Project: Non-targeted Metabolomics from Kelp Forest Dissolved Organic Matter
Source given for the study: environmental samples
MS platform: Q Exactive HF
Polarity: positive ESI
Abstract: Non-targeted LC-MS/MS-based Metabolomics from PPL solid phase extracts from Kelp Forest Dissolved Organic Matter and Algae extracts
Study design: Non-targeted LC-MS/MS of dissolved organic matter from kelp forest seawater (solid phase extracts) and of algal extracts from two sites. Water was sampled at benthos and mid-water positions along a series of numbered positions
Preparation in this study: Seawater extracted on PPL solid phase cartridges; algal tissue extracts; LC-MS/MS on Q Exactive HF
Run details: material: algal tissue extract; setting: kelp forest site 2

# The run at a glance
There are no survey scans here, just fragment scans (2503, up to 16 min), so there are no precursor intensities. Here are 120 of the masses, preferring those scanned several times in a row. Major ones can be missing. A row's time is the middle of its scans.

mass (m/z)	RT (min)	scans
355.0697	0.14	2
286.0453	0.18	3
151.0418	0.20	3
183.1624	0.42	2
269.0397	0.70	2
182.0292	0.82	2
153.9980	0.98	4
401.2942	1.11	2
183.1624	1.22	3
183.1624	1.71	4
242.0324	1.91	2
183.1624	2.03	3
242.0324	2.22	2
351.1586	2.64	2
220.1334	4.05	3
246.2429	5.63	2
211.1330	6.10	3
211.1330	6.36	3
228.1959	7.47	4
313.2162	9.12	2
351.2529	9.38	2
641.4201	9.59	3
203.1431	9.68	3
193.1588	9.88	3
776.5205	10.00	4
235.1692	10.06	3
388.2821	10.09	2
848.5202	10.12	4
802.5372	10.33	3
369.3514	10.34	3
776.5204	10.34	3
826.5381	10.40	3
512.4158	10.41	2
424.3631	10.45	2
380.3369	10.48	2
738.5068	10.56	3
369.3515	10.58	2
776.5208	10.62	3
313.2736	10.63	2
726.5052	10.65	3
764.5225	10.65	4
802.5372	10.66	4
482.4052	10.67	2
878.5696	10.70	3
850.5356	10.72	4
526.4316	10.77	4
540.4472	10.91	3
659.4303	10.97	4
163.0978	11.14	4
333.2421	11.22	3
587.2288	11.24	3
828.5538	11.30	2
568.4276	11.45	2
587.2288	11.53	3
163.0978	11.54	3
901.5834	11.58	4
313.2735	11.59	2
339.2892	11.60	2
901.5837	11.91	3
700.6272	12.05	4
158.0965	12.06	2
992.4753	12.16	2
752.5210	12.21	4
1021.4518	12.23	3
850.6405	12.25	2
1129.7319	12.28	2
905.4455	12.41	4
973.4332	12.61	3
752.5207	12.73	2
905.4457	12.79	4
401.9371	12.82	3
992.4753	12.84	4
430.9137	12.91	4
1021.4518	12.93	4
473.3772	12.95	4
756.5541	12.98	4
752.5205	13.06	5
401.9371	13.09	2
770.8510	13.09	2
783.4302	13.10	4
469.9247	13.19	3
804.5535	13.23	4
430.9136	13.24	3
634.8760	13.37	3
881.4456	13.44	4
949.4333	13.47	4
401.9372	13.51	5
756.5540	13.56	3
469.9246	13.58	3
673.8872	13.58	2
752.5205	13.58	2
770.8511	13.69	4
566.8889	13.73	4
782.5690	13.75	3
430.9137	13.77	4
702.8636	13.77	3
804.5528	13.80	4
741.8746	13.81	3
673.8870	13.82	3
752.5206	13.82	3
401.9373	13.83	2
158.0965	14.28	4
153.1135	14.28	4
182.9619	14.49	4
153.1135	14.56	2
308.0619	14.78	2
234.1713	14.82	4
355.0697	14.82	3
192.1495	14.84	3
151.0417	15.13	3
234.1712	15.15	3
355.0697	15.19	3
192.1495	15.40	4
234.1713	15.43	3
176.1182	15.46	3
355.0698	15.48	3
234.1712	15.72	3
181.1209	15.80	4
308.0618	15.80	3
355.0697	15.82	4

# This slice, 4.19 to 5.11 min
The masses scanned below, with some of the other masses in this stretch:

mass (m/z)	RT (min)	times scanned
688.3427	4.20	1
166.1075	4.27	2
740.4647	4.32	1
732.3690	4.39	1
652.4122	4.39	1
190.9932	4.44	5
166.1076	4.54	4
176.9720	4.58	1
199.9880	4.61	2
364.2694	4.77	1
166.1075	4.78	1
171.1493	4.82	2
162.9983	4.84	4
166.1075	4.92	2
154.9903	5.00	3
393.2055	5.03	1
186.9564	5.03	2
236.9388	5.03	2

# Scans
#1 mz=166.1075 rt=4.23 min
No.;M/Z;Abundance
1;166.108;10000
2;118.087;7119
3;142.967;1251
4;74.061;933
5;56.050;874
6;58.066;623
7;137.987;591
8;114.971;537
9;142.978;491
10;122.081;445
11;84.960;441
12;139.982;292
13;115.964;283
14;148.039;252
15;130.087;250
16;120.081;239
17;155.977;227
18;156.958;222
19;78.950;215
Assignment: Composition C6H16NO4+; not identified further. Confidence 1.00.
Ranked candidates for C6H15NO4 [M+H]+: 2-hydroxy-N,N-bis(2-hydroxyethyl)ethanamine oxide, [O-][N+](CCO)(CCO)CCO (45%); other (55%)
Fragment ions: 56.050 = C3H6N+; 58.066 = C3H8N+ loss of C3H8O4; 74.061 = C3H8NO+ loss of C3H8O3; 118.087 = C5H12NO2+ loss of CH4O2; 122.081 = C4H12NO3+ loss of C2H4O; 166.108 = C6H16NO4+ (precursor)

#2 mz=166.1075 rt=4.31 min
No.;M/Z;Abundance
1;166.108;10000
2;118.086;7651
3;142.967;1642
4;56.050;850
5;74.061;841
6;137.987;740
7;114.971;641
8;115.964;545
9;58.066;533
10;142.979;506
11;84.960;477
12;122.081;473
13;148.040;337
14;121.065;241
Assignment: Composition C6H16NO4+; not identified further. Confidence 1.00.
Ranked candidates for C6H15NO4 [M+H]+: 2-hydroxy-N,N-bis(2-hydroxyethyl)ethanamine oxide, [O-][N+](CCO)(CCO)CCO (45%); other (55%)
Fragment ions: 56.050 = C3H6N+; 58.066 = C3H8N+ loss of C3H8O4; 74.061 = C3H8NO+ loss of C3H8O3; 118.086 = C5H12NO2+ loss of CH4O2; 122.081 = C4H12NO3+ loss of C2H4O; 166.108 = C6H16NO4+ (precursor)

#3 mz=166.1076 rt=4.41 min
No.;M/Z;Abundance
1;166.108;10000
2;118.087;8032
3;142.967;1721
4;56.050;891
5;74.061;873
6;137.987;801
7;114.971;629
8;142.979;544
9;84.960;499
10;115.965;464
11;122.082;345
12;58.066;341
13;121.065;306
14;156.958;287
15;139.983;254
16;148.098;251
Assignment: Composition C6H16NO4+; not identified further. Confidence 1.00.
Ranked candidates for C6H15NO4 [M+H]+: 2-hydroxy-N,N-bis(2-hydroxyethyl)ethanamine oxide, [O-][N+](CCO)(CCO)CCO (45%); other (55%)
Fragment ions: 56.050 = C3H6N+; 58.066 = C3H8N+ loss of C3H8O4; 74.061 = C3H8NO+ loss of C3H8O3; 118.087 = C5H12NO2+ loss of CH4O2; 122.082 = C4H12NO3+ loss of C2H4O; 166.108 = C6H16NO4+ (precursor)

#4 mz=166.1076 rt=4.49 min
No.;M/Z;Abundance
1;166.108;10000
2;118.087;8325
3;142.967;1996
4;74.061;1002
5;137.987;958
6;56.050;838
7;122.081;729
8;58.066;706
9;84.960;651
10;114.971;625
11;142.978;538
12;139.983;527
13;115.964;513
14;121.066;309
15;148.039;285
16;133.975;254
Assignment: Composition C6H16NO4+; not identified further. Confidence 1.00.
Ranked candidates for C6H15NO4 [M+H]+: 2-hydroxy-N,N-bis(2-hydroxyethyl)ethanamine oxide, [O-][N+](CCO)(CCO)CCO (45%); other (55%)
Fragment ions: 56.050 = C3H6N+; 58.066 = C3H8N+ loss of C3H8O4; 74.061 = C3H8NO+ loss of C3H8O3; 118.087 = C5H12NO2+ loss of CH4O2; 122.081 = C4H12NO3+ loss of C2H4O; 166.108 = C6H16NO4+ (precursor)

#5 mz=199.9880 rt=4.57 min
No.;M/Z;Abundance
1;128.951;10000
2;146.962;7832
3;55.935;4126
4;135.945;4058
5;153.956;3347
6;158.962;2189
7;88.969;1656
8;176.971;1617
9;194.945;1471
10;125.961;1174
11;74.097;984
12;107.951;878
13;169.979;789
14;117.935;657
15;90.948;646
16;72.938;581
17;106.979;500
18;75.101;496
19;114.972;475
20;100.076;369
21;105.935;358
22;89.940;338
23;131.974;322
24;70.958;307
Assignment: Reads as inorganic or metal-containing ion. Confidence 0.80.

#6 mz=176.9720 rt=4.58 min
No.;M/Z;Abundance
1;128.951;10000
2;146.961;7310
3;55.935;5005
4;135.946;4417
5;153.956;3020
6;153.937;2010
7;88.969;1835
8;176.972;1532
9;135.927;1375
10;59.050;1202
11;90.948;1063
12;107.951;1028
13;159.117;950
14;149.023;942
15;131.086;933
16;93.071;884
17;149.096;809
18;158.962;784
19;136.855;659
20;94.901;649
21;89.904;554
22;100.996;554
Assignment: Reads as inorganic or metal-containing ion. Confidence 0.80.

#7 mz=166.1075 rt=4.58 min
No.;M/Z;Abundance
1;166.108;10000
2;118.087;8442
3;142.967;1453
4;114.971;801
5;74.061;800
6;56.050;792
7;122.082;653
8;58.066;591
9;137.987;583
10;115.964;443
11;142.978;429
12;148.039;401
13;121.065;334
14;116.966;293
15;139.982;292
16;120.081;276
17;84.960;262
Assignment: Composition C6H16NO4+; not identified further. Confidence 1.00.
Ranked candidates for C6H15NO4 [M+H]+: 2-hydroxy-N,N-bis(2-hydroxyethyl)ethanamine oxide, [O-][N+](CCO)(CCO)CCO (45%); other (55%)
Fragment ions: 56.050 = C3H6N+; 58.066 = C3H8N+ loss of C3H8O4; 74.061 = C3H8NO+ loss of C3H8O3; 118.087 = C5H12NO2+ loss of CH4O2; 122.082 = C4H12NO3+ loss of C2H4O; 166.108 = C6H16NO4+ (precursor)

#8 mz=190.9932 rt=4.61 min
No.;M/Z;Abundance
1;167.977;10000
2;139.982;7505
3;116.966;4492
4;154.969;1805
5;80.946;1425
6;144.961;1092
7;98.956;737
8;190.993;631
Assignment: Reads as inorganic or metal-containing ion. Confidence 0.80.

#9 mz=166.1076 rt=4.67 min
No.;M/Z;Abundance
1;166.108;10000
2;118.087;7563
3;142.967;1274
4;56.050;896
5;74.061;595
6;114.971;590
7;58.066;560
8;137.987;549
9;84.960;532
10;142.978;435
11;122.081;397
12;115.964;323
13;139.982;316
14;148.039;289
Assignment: Composition C6H16NO4+; not identified further. Confidence 1.00.
Ranked candidates for C6H15NO4 [M+H]+: 2-hydroxy-N,N-bis(2-hydroxyethyl)ethanamine oxide, [O-][N+](CCO)(CCO)CCO (45%); other (55%)
Fragment ions: 56.050 = C3H6N+; 58.066 = C3H8N+ loss of C3H8O4; 74.061 = C3H8NO+ loss of C3H8O3; 118.087 = C5H12NO2+ loss of CH4O2; 122.081 = C4H12NO3+ loss of C2H4O; 166.108 = C6H16NO4+ (precursor)

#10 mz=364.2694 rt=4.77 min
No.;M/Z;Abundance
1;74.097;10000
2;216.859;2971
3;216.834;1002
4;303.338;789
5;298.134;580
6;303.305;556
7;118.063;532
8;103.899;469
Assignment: Best ion formula, uncertain: C18H38NO6+. Confidence 0.82.
Ranked candidates for C18H34O6 [M+NH4]+: Sorbitan monolaurate, CCCCCCCCCCCC(=O)OCC(O)C1OCC(O)C1O (10%); other (90%)
Fragment ions: 74.097 = C4H12N+

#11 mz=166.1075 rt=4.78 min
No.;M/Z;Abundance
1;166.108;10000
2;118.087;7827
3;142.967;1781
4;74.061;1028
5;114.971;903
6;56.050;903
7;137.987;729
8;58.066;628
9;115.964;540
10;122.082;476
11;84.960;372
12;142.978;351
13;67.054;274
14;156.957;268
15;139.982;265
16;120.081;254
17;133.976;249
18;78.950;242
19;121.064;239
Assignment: Composition C6H16NO4+; not identified further. Confidence 1.00.
Ranked candidates for C6H15NO4 [M+H]+: 2-hydroxy-N,N-bis(2-hydroxyethyl)ethanamine oxide, [O-][N+](CCO)(CCO)CCO (45%); other (55%)
Fragment ions: 56.050 = C3H6N+; 58.066 = C3H8N+ loss of C3H8O4; 74.061 = C3H8NO+ loss of C3H8O3; 118.087 = C5H12NO2+ loss of CH4O2; 122.082 = C4H12NO3+ loss of C2H4O; 166.108 = C6H16NO4+ (precursor)

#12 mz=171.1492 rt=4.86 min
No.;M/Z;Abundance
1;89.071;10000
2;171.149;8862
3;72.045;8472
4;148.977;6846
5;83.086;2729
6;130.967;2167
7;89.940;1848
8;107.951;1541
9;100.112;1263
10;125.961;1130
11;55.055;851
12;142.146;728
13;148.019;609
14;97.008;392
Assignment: Tentatively 3-Cyclohexyl-1,1-dimethylurea, CN(C)C(=O)NC1CCCCC1 or a related isomer (C9H18N2O, [M+H]+). Confidence 0.56.
Ranked candidates for C9H18N2O [M+H]+: 3-Cyclohexyl-1,1-dimethylurea, CN(C)C(=O)NC1CCCCC1 (48%); other (52%)
Fragment ions: 55.055 = C4H7+ loss of C5H12N2O; 72.045 = C3H6NO+ loss of C6H13N; 83.086 = C6H11+ loss of C3H8N2O; 89.071 = C3H9N2O+ loss of C6H10; 100.112 = C6H14N+ loss of C3H5NO; 171.149 = C9H19N2O+ (precursor)

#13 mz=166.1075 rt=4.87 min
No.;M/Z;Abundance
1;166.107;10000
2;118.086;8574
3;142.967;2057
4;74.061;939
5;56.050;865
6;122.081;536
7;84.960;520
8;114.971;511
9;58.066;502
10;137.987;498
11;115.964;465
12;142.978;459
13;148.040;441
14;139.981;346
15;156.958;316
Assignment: Composition C6H16NO4+; not identified further. Confidence 1.00.
Ranked candidates for C6H15NO4 [M+H]+: 2-hydroxy-N,N-bis(2-hydroxyethyl)ethanamine oxide, [O-][N+](CCO)(CCO)CCO (45%); other (55%)
Fragment ions: 56.050 = C3H6N+; 58.066 = C3H8N+ loss of C3H8O4; 74.061 = C3H8NO+ loss of C3H8O3; 118.086 = C5H12NO2+ loss of CH4O2; 122.081 = C4H12NO3+ loss of C2H4O; 166.107 = C6H16NO4+ (precursor)

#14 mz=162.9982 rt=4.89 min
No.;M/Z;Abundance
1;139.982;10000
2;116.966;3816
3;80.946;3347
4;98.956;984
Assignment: Reads as inorganic or metal-containing ion. Confidence 0.80.

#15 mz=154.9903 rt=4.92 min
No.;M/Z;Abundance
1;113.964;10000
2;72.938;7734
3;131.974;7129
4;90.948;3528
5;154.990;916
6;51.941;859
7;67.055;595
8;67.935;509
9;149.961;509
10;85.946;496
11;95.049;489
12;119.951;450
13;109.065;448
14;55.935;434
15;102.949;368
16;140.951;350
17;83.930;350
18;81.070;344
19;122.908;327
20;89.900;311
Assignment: Reads as inorganic or metal-containing ion. Confidence 0.80.

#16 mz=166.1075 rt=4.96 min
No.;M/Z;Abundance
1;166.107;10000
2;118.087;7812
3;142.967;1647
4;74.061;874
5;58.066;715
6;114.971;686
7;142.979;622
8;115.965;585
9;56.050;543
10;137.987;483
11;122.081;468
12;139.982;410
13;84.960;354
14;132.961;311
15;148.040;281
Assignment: Composition C6H16NO4+; not identified further. Confidence 1.00.
Ranked candidates for C6H15NO4 [M+H]+: 2-hydroxy-N,N-bis(2-hydroxyethyl)ethanamine oxide, [O-][N+](CCO)(CCO)CCO (45%); other (55%)
Fragment ions: 56.050 = C3H6N+; 58.066 = C3H8N+ loss of C3H8O4; 74.061 = C3H8NO+ loss of C3H8O3; 118.087 = C5H12NO2+ loss of CH4O2; 122.081 = C4H12NO3+ loss of C2H4O; 166.107 = C6H16NO4+ (precursor)

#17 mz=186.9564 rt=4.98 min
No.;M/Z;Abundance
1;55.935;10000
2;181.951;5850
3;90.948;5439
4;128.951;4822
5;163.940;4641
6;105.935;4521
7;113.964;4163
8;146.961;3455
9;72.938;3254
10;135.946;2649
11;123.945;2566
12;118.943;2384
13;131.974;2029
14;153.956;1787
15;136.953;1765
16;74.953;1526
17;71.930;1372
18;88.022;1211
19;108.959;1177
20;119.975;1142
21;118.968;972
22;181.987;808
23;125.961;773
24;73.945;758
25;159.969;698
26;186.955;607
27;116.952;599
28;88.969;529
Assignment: Reads as inorganic or metal-containing ion. Confidence 0.80.

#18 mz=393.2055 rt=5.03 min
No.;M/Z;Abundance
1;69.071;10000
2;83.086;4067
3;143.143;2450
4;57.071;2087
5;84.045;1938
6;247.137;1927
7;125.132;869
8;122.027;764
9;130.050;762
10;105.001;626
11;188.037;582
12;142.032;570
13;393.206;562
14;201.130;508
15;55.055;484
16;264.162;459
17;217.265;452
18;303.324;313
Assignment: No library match. Tentative formulas, best first: C17H33N2O6S+, score 0.57. If right, neutral C17H32N2O6S, [M+H]+. Assuming C17H33N2O6S+: fragment formulas: 247.137 C12H23O3S+, 143.143 C9H19O+, 142.032 C6H8NOS+, 130.050 C5H8NO3+, 125.132 C9H17+, 122.027 C3H8NO2S+, 105.001 C3H5O2S+, 84.045 C4H6NO+, 83.086 C6H11+, 69.071 C5H9+, 57.071 C4H9+, 55.055 C4H7+.

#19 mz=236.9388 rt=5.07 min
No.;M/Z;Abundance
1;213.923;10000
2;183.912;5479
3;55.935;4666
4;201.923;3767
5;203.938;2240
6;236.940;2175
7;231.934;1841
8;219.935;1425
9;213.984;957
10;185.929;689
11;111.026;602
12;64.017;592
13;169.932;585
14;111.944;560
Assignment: Reads as inorganic or metal-containing ion. Confidence 0.80.

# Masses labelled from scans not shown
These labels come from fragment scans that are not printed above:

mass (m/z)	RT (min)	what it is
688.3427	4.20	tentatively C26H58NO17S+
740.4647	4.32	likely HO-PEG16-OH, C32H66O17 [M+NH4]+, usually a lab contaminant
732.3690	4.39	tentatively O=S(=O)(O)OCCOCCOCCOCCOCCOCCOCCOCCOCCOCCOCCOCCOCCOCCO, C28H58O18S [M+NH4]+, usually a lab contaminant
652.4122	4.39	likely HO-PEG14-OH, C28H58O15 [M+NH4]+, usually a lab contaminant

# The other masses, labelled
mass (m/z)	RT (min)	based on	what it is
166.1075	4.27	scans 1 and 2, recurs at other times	C6H16NO4+ (perhaps background, or a peak's tail)
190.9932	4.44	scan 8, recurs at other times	probably an inorganic or metal-containing ion (perhaps background, or a peak's tail)
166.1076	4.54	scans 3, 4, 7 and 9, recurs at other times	C6H16NO4+ (perhaps background, or a peak's tail)
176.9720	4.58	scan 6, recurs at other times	probably an inorganic or metal-containing ion (perhaps background, or a peak's tail)
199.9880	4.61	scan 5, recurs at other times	probably an inorganic or metal-containing ion (perhaps background, or a peak's tail)
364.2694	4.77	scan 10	tentatively C18H38NO6+
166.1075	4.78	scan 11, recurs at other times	C6H16NO4+ (perhaps background, or a peak's tail)
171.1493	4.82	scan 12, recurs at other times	tentatively 3-Cyclohexyl-1,1-dimethylurea or an isomer, C9H18N2O [M+H]+ (perhaps background, or a peak's tail)
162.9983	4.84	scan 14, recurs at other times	probably an inorganic or metal-containing ion (perhaps background, or a peak's tail)
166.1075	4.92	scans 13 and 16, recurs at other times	C6H16NO4+ (perhaps background, or a peak's tail)
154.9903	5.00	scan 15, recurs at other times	probably an inorganic or metal-containing ion (perhaps background, or a peak's tail)
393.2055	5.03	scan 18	unassigned
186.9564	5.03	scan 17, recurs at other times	probably an inorganic or metal-containing ion (perhaps background, or a peak's tail)
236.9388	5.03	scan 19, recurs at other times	probably an inorganic or metal-containing ion (perhaps background, or a peak's tail)